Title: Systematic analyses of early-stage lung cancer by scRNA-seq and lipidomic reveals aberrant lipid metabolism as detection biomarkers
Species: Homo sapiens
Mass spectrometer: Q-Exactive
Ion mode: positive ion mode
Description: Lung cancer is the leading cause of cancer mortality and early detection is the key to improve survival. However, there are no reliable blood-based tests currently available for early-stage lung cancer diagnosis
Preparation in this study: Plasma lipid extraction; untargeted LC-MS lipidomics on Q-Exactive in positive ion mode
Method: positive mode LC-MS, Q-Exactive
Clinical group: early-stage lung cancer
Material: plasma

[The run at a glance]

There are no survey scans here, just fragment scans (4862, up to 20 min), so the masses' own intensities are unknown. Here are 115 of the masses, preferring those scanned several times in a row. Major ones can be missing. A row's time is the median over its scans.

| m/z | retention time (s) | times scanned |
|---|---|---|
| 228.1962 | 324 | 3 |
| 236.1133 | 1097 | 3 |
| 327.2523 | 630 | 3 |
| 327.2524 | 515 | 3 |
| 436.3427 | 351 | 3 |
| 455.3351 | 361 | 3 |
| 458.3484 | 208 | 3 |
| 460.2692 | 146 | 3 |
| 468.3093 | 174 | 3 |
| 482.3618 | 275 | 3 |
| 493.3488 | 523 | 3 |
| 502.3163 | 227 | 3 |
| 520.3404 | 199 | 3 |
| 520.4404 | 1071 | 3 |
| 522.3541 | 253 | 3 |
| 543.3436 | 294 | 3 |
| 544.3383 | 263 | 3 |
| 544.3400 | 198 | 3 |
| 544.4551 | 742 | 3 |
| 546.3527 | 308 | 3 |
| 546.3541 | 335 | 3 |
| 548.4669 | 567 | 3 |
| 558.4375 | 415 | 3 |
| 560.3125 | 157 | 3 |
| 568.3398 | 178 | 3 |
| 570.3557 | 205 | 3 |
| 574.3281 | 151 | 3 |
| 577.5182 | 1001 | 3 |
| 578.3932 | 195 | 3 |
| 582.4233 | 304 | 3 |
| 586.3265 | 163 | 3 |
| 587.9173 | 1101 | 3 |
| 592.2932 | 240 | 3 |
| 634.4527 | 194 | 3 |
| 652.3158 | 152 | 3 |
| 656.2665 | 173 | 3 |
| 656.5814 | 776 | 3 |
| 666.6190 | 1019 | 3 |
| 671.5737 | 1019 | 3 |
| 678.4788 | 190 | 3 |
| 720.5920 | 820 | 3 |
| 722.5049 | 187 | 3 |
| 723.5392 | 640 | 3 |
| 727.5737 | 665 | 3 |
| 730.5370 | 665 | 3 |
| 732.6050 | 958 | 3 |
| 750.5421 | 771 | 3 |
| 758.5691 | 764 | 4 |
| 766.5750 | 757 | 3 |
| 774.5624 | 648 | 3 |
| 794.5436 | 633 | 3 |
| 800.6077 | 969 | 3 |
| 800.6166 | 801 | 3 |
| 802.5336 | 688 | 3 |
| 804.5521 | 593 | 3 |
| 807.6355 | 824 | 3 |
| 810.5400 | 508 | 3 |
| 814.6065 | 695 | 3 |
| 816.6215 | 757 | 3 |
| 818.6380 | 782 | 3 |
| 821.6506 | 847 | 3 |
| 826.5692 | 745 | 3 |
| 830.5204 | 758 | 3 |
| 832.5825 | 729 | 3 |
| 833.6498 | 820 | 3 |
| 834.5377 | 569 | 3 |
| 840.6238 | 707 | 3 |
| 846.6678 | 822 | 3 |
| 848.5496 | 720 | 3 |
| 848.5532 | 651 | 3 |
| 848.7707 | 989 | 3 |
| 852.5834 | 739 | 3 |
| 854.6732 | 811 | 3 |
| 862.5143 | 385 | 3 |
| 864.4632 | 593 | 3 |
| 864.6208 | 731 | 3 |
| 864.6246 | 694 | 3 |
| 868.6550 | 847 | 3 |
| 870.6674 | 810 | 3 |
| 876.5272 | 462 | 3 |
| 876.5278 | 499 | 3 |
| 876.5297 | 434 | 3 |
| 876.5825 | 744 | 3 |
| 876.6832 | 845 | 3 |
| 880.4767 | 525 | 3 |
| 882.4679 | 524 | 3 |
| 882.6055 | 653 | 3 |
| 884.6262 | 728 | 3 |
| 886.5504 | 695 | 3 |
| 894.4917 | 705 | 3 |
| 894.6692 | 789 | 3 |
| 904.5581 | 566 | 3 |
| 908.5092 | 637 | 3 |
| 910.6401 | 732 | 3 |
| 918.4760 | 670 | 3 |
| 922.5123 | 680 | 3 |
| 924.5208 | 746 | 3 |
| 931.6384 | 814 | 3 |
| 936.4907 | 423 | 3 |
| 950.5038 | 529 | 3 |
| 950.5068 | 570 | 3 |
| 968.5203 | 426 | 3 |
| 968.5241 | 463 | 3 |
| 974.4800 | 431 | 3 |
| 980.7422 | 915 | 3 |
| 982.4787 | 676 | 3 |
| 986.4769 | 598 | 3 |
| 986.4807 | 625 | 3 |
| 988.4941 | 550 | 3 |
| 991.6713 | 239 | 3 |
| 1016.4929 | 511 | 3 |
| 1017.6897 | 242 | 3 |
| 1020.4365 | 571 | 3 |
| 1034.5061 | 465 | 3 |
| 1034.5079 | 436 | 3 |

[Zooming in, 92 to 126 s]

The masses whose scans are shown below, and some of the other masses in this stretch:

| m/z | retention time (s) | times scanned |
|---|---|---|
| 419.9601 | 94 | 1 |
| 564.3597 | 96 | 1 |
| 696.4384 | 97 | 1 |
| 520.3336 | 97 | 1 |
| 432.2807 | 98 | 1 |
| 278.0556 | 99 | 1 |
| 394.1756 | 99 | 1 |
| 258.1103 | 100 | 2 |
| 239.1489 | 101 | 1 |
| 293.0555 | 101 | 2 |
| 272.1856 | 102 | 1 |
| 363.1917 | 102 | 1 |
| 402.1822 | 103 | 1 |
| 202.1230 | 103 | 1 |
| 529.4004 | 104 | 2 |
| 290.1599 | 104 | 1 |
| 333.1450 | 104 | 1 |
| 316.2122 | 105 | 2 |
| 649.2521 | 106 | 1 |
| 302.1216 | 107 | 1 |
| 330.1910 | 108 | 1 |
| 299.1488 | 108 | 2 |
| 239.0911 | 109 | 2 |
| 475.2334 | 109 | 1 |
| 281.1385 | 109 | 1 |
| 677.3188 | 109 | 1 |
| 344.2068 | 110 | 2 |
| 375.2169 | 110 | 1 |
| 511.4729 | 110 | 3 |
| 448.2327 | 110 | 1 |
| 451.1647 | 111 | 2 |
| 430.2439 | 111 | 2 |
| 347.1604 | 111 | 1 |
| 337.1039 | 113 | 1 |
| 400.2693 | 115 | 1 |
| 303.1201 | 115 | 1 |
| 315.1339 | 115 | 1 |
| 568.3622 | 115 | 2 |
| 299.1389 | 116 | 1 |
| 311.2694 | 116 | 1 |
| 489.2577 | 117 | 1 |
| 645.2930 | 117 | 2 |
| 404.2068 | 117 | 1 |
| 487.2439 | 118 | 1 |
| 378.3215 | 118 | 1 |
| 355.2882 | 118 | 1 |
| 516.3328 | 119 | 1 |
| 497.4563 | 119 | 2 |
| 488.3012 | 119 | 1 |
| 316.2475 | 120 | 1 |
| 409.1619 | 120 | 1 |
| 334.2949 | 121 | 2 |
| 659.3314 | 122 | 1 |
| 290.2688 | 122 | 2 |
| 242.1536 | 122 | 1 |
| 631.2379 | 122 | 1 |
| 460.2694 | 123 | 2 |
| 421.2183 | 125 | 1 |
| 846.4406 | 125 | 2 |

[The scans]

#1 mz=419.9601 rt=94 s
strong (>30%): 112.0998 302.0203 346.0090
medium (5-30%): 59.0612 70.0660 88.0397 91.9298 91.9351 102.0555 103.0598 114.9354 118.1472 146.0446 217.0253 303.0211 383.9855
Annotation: Low-mass fragments fit 102.0555 C4H8NO2+, 88.0397 C3H6NO2+, 70.0660 C4H8N+, 59.0612 C2H7N2+.

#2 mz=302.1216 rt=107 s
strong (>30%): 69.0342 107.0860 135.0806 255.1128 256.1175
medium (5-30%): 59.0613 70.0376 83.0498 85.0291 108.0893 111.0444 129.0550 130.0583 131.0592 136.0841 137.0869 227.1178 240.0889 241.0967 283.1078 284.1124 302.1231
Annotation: C16H17N2O4+; most likely C16H16N2O4 as [M+H]+. No structure assigned. The selected precursor is its M+1 isotope peak.

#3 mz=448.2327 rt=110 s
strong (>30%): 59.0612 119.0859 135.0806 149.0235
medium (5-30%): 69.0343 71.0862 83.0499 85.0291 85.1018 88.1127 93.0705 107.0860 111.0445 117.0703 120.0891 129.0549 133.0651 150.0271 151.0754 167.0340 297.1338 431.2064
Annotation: C24H34NO7+; most likely C24H30O7 as [M+NH4]+. No structure assigned.
Peak formulas, by exact mass: 69.0343: C4H5O+ | 71.0862: C5H11+ | 83.0499: C5H7O+ | 85.0291: C4H5O2+ | 85.1018: C6H13+ | 93.0705: C7H9+ | 107.0860: C8H11+ | 111.0445: C6H7O2+ | 117.0703: C9H9+ | 119.0859: C9H11+ | 129.0549: C6H9O3+ | 133.0651: C9H9O+ | 135.0806: C9H11O+ | 149.0235: C8H5O3+ | 151.0754: C9H11O2+ | 167.0340: C8H7O4+ | 297.1338: C15H21O6+ | 431.2064: C24H31O7+ (NH3 lost)

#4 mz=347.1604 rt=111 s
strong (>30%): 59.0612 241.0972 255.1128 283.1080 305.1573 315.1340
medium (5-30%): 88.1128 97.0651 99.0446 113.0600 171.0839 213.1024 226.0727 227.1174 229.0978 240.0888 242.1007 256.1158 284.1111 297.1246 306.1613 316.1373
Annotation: C18H23N2O5+; most likely C18H22N2O5 as [M+H]+. No structure assigned.
Peak formulas, by exact mass: 59.0612: C2H7N2+ | 88.1128: C5H14N+ | 97.0651: C6H9O+ | 99.0446: C5H7O2+ | 113.0600: C6H9O2+ | 213.1024: C13H13N2O+ | 226.0727: C10H12NO5+ | 227.1174: C14H15N2O+ | 229.0978: C13H13N2O2+ | 240.0888: C11H14NO5+ | 241.0972: C14H13N2O2+ | 255.1128: C15H15N2O2+ (C3H8O3 lost) | 283.1080: C16H15N2O3+ | 297.1246: C17H17N2O3+ | 315.1340: C17H19N2O4+ (CH4O lost)

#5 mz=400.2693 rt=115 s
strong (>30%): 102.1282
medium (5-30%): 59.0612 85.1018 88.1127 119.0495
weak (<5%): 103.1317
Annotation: Low-mass fragments fit 102.1282 C6H16N+, 88.1127 C5H14N+, 85.1018 C6H13+, 59.0612 C2H7N2+. Formula candidates: C22H34N5O2+ 0.10.

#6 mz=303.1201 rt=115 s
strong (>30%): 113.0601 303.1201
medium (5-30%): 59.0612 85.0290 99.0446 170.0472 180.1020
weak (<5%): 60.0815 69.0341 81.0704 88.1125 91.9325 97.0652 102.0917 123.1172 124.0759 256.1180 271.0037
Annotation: Best ion formula, uncertain: C15H20NaO5+. Another ion of the same compound would help confirm this.
Peak formulas, by exact mass: 69.0341: C4H5O+ | 81.0704: C6H9+ | 85.0290: C4H5O2+ | 97.0652: C6H9O+ | 99.0446: C5H7O2+ | 113.0601: C6H9O2+ | 303.1201: precursor

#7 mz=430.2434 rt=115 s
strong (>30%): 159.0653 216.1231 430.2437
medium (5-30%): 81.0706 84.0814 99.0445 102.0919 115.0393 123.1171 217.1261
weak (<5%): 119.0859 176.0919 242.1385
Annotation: Likely COC(=O)CCC(=O)OCCN1C(C)(C)CC(OC(=O)CCC(=O)OC)CC1(C)C (C21H35NO8, [M+H]+). Class: Carboxylic acids and derivatives.
Peak formulas, by exact mass: 81.0706: C6H9+ | 84.0814: C5H10N+ tetrahydropyridinium (piperidine type) | 99.0445: C5H7O2+ | 102.0919: C5H12NO+ | 115.0393: C5H7O3+ from *C(=O)CCC(=O)OC | 123.1171: C9H15+ | 159.0653: C7H11O4+ from *CCOC(=O)CCC(=O)OC | 216.1231: C10H18NO4+ | 242.1385: C12H20NO4+ | 430.2437: precursor
Chance of each structure for C21H35NO8 [M+H]+: 0.78 COC(=O)CCC(=O)OCCN1C(C)(C)CC(OC(=O)CCC(=O)OC)CC1(C)C | 0.22 something else

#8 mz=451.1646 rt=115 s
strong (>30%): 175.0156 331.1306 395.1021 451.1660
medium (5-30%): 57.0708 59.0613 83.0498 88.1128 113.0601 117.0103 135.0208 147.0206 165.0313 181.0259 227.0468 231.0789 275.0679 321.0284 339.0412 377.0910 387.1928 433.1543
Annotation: Best ion formula, uncertain: C19H33O8P2+.
Peak formulas, by exact mass: 57.0708: C4H9+ | 83.0498: C5H7O+ | 113.0601: C6H9O2+ | 135.0208: C4H8O3P+ | 147.0206: C5H8O3P+ | 165.0313: C5H10O4P+ | 175.0156: C6H8O4P+ | 181.0259: C5H10O5P+ | 227.0468: C10H12O4P+ | 231.0789: C10H16O4P+ | 321.0284: C11H15O7P2+ | 339.0412: C11H17O8P2+ | 377.0910: C15H23O7P2+ (C4H10O lost) | 395.1021: C15H25O8P2+ (C4H8 lost) | 433.1543: C19H31O7P2+ (H2O lost) | 451.1660: precursor

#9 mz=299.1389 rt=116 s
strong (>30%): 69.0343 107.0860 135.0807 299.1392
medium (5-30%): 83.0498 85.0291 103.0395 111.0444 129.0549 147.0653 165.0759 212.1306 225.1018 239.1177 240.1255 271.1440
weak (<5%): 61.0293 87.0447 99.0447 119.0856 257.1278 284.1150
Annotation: Best ion formula, uncertain: C17H19N2O3+. A better scan would help confirm this.
Peak formulas, by exact mass: 61.0293: C2H5O2+ | 69.0343: C4H5O+ | 83.0498: C5H7O+ | 85.0291: C4H5O2+ | 87.0447: C4H7O2+ | 99.0447: C5H7O2+ | 103.0395: C4H7O3+ | 107.0860: C8H11+ | 111.0444: C6H7O2+ | 119.0856: C9H11+ | 129.0549: C6H9O3+ | 135.0807: C9H11O+ | 225.1018: C14H13N2O+ (C3H6O2 lost) | 239.1177: C15H15N2O+ (C2H4O2 lost) | 240.1255: C15H16N2O+• | 257.1278: C15H17N2O2+ (C2H2O lost) | 271.1440: C16H19N2O2+ (CO lost) | 299.1392: precursor

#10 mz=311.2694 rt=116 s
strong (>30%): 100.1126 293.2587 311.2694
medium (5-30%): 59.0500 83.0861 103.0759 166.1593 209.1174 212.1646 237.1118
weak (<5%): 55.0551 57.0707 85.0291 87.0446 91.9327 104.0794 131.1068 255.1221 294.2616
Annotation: Best ion formula, uncertain: C18H35N2O2+.
Peak formulas, by exact mass: 55.0551: C4H7+ | 59.0500: C3H7O+ | 83.0861: C6H11+ | 85.0291: C4H5O2+ | 87.0446: C4H7O2+ | 100.1126: C6H14N+ | 103.0759: C5H11O2+ | 131.1068: C7H15O2+ | 166.1593: C11H20N+ | 212.1646: C12H22NO2+ (C6H13N lost) | 293.2587: C18H33N2O+ (H2O lost) | 311.2694: precursor

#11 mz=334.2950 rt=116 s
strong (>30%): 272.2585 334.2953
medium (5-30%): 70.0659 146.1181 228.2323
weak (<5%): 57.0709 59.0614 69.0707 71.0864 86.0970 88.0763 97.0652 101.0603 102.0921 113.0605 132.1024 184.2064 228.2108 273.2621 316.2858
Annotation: [M+H]+ of C18H39NO4; probably 2-[2-[decyl-[2-(2-hydroxyethoxy)ethyl]amino]ethoxy]ethanol, CCCCCCCCCCN(CCOCCO)CCOCCO or a near isomer. Class: Organonitrogen compounds.
Peak formulas, by exact mass: 70.0659: C4H8N+ | 88.0763: C4H10NO+ | 102.0921: C5H12NO+ | 113.0605: C6H9O2+ | 132.1024: C6H14NO2+ | 146.1181: C7H16NO2+ | 184.2064: C12H26N+ | 228.2323: C14H30NO+ | 272.2585: C16H34NO2+ (C2H6O2 lost) | 316.2858: C18H38NO3+ (H2O lost) | 334.2953: precursor

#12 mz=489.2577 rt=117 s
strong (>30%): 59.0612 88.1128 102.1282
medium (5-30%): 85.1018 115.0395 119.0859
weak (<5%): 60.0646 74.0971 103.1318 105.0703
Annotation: Best ion formula, uncertain: C26H37N2O7+. Another ion of the same compound would help confirm this.
Peak formulas, by exact mass: 59.0612: C2H7N2+ | 74.0971: C4H12N+ | 85.1018: C6H13+ | 88.1128: C5H14N+ | 102.1282: C6H16N+ | 105.0703: C8H9+ | 115.0395: C5H7O3+ | 119.0859: C9H11+

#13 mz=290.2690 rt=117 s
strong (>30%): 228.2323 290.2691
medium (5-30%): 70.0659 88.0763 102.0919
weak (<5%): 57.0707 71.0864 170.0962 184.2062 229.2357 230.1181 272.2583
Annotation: [M+H]+ of C16H35NO3; probably 2-[decyl-[2-(2-hydroxyethoxy)ethyl]amino]ethanol, CCCCCCCCCCN(CCO)CCOCCO or a near isomer.
Peak formulas, by exact mass: 57.0707: C4H9+ | 70.0659: C4H8N+ | 88.0763: C4H10NO+ | 102.0919: C5H12NO+ | 228.2323: C14H30NO+ (C2H6O2 lost) | 272.2583: C16H34NO2+ (H2O lost) | 290.2691: precursor

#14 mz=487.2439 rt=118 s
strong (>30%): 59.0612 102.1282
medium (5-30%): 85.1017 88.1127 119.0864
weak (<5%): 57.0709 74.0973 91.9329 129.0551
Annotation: Low-mass fragments fit 119.0864 C9H11+, 102.1282 C6H16N+, 88.1127 C5H14N+, 85.1017 C6H13+, 59.0612 C2H7N2+. Formula candidates: C26H35N2O7+ 0.19.

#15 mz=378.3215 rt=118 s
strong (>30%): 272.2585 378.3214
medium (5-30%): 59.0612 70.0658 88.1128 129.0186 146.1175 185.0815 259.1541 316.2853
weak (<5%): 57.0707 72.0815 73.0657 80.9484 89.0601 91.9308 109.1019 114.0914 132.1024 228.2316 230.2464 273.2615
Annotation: [M+H]+ of C20H43NO5; probably CCCCCCCCCCN(CCOCCO)CCOCCOCCO or a near isomer. Class: Organonitrogen compounds.
Peak formulas, by exact mass: 57.0707: C4H9+ | 70.0658: C4H8N+ | 73.0657: C4H9O+ | 88.1128: C5H14N+ | 132.1024: C6H14NO2+ | 146.1175: C7H16NO2+ | 228.2316: C14H30NO+ | 272.2585: C16H34NO2+ | 316.2853: C18H38NO3+ (C2H6O2 lost) | 378.3214: precursor

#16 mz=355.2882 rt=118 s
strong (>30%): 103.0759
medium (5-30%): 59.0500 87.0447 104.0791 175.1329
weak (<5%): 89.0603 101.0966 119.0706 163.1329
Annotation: C17H40NO6+; most likely C17H36O6 as [M+NH4]+. No structure assigned. The selected precursor is its M+1 isotope peak.

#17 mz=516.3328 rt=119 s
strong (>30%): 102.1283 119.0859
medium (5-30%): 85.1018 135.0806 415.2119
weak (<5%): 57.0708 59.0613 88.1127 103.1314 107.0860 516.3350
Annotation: Formula candidates: C30H46NO6+ 0.70. Under C30H46NO6+: assigned ions: 415.2119 C24H31O6+, 135.0806 C9H11O+, 119.0859 C9H11+, 102.1283 C6H16N+, 85.1018 C6H13+.

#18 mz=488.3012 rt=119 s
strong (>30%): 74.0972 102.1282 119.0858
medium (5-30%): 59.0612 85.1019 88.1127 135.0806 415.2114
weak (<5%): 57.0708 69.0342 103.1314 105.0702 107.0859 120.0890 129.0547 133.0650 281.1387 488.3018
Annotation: Formula candidates: C28H42NO6+ 0.60. Under C28H42NO6+: assigned product ions: 415.2114 C24H31O6+, 135.0806 C9H11O+, 119.0858 C9H11+, 107.0859 C8H11+, 105.0702 C8H9+, 102.1282 C6H16N+, 88.1127 C5H14N+, 85.1019 C6H13+, 74.0972 C4H12N+.

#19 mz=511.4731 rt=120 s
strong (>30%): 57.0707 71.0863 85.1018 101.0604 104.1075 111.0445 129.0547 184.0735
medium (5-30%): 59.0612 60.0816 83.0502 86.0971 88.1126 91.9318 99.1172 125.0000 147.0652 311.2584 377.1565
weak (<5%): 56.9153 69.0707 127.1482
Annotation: Low-mass fragments fit 104.1075 C5H14NO+, 99.1172 C7H15+, 88.1126 C5H14N+, 86.0971 C5H12N+, 85.1018 C6H13+, 83.0502 C5H7O+, 71.0863 C5H11+, 60.0816 C3H10N+, 59.0612 C2H7N2+, 57.0707 C4H9+. Often a marker: 104.1075 (choline); isomers are possible.

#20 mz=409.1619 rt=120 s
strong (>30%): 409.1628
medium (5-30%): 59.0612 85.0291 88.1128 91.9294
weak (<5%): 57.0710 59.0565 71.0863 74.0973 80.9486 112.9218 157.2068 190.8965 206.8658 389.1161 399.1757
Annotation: Best ion formula, uncertain: C22H26NaO6+. Another ion of the same compound would help confirm this.

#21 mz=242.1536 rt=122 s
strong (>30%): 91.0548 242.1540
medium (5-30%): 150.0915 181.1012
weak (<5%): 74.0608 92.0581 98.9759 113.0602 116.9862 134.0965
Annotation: Ion formula C16H20NO+; adduct and structure open. Class: Benzene and substituted derivatives.
Peak formulas, by exact mass: 91.0548: C7H7+ | 150.0915: C9H12NO+ (C7H8 lost) | 181.1012: C14H13+ (C2H7NO lost) | 242.1540: precursor

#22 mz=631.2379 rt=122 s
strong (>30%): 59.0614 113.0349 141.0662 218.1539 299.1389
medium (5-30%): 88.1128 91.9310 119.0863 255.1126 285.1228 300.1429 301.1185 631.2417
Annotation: Best ion formula, uncertain: C33H35N4O9+. A better scan would help confirm this.
Peak formulas, by exact mass: 59.0614: C2H7N2+ | 88.1128: C5H14N+ | 113.0349: C4H5N2O2+ | 119.0863: C9H11+ | 141.0662: C6H9N2O2+ | 255.1126: C15H15N2O2+ | 299.1389: C17H19N2O3+ | 301.1185: C16H17N2O4+ | 631.2417: precursor

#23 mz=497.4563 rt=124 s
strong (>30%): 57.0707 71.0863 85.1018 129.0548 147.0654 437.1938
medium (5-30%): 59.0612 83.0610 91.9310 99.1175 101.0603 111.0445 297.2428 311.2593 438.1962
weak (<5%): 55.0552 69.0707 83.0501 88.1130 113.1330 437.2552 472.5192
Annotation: Best ion formula, uncertain: C31H61O4+. Class: Fatty Acyls.
Peak formulas, by exact mass: 57.0707: C4H9+ | 71.0863: C5H11+ | 83.0501: C5H7O+ | 85.1018: C6H13+ | 99.1175: C7H15+ | 101.0603: C5H9O2+ | 111.0445: C6H7O2+ | 129.0548: C6H9O3+ | 147.0654: C6H11O4+ | 297.2428: C18H33O3+ | 311.2593: C19H35O3+

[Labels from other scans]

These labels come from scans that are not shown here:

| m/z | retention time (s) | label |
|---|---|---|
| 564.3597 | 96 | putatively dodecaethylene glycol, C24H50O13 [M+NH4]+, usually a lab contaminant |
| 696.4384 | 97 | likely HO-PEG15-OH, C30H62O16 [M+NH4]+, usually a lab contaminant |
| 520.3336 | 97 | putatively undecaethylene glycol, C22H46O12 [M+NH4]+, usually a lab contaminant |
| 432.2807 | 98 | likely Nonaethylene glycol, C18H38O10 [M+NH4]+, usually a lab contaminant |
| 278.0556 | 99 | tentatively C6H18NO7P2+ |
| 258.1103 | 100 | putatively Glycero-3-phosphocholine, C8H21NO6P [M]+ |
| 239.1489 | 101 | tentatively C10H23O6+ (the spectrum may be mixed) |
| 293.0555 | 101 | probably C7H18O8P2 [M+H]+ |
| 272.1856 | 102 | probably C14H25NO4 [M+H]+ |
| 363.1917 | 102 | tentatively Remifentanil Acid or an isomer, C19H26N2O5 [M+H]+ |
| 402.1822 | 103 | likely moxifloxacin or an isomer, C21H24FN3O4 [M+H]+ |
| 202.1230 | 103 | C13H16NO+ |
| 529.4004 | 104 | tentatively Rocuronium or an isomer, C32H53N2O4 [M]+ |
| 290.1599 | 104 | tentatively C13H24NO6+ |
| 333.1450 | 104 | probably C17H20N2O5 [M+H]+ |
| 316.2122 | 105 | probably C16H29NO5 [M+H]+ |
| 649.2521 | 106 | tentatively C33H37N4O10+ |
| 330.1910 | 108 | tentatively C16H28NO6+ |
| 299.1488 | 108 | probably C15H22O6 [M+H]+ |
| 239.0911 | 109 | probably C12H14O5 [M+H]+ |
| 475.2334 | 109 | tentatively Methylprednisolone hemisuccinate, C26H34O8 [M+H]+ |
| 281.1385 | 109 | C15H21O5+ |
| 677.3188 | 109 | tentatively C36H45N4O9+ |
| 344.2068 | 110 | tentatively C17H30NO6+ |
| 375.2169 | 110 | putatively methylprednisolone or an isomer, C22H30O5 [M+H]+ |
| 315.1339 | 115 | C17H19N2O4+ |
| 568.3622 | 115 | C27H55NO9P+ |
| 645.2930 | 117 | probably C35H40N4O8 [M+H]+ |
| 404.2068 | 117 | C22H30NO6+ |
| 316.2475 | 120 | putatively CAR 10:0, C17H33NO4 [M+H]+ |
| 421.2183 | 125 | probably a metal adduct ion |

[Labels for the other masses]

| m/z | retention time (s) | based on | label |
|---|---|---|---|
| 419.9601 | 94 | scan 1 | not assigned |
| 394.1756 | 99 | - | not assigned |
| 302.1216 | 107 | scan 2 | perhaps an isotope peak of C16H17N2O4+ |
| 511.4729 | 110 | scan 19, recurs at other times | not assigned (perhaps background, or a peak's tail) |
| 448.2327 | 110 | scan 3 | probably C24H30O7 [M+NH4]+ |
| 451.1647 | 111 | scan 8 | tentatively C19H33O8P2+ |
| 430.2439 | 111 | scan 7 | likely COC(=O)CCC(=O)OCCN1C(C)(C)CC(OC(=O)CCC(=O)OC)CC1(C)C, C21H35NO8 [M+H]+, usually a lab contaminant |
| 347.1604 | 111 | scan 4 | probably C18H22N2O5 [M+H]+ |
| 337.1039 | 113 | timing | probably [M+K]+ of the molecule that gives 299.1488 (C15H22O6) |
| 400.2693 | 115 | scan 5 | not assigned |
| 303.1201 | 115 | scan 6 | tentatively C15H20NaO5+ |
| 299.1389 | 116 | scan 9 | tentatively C17H19N2O3+ |
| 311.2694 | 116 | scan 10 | tentatively C18H35N2O2+ |
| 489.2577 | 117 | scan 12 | tentatively C26H37N2O7+ |
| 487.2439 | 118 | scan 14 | not assigned |
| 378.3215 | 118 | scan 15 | likely CCCCCCCCCCN(CCOCCO)CCOCCOCCO or an isomer, C20H43NO5 [M+H]+, usually a lab contaminant |
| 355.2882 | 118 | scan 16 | perhaps an isotope peak of C17H40NO6+ |
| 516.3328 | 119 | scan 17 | not assigned |
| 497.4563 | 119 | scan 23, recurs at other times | tentatively C31H61O4+ (perhaps background, or a peak's tail) |
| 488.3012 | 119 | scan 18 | not assigned |
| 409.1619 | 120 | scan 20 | tentatively C22H26NaO6+ |
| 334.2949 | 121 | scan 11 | likely 2-[2-[decyl-[2-(2-hydroxyethoxy)ethyl]amino]ethoxy]ethanol or an isomer, C18H39NO4 [M+H]+, usually a lab contaminant |
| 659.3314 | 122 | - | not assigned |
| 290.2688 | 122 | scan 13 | likely 2-[decyl-[2-(2-hydroxyethoxy)ethyl]amino]ethanol or an isomer, C16H35NO3 [M+H]+, usually a lab contaminant |
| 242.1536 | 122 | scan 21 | C16H20NO+ |
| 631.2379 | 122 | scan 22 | tentatively C33H35N4O9+ |
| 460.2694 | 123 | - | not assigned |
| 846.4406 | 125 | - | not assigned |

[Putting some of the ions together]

- At 108 s, 2 masses probably come from one molecule, C15H22O6: 299.1488 [M+H]+ and 337.1039 [M+K]+.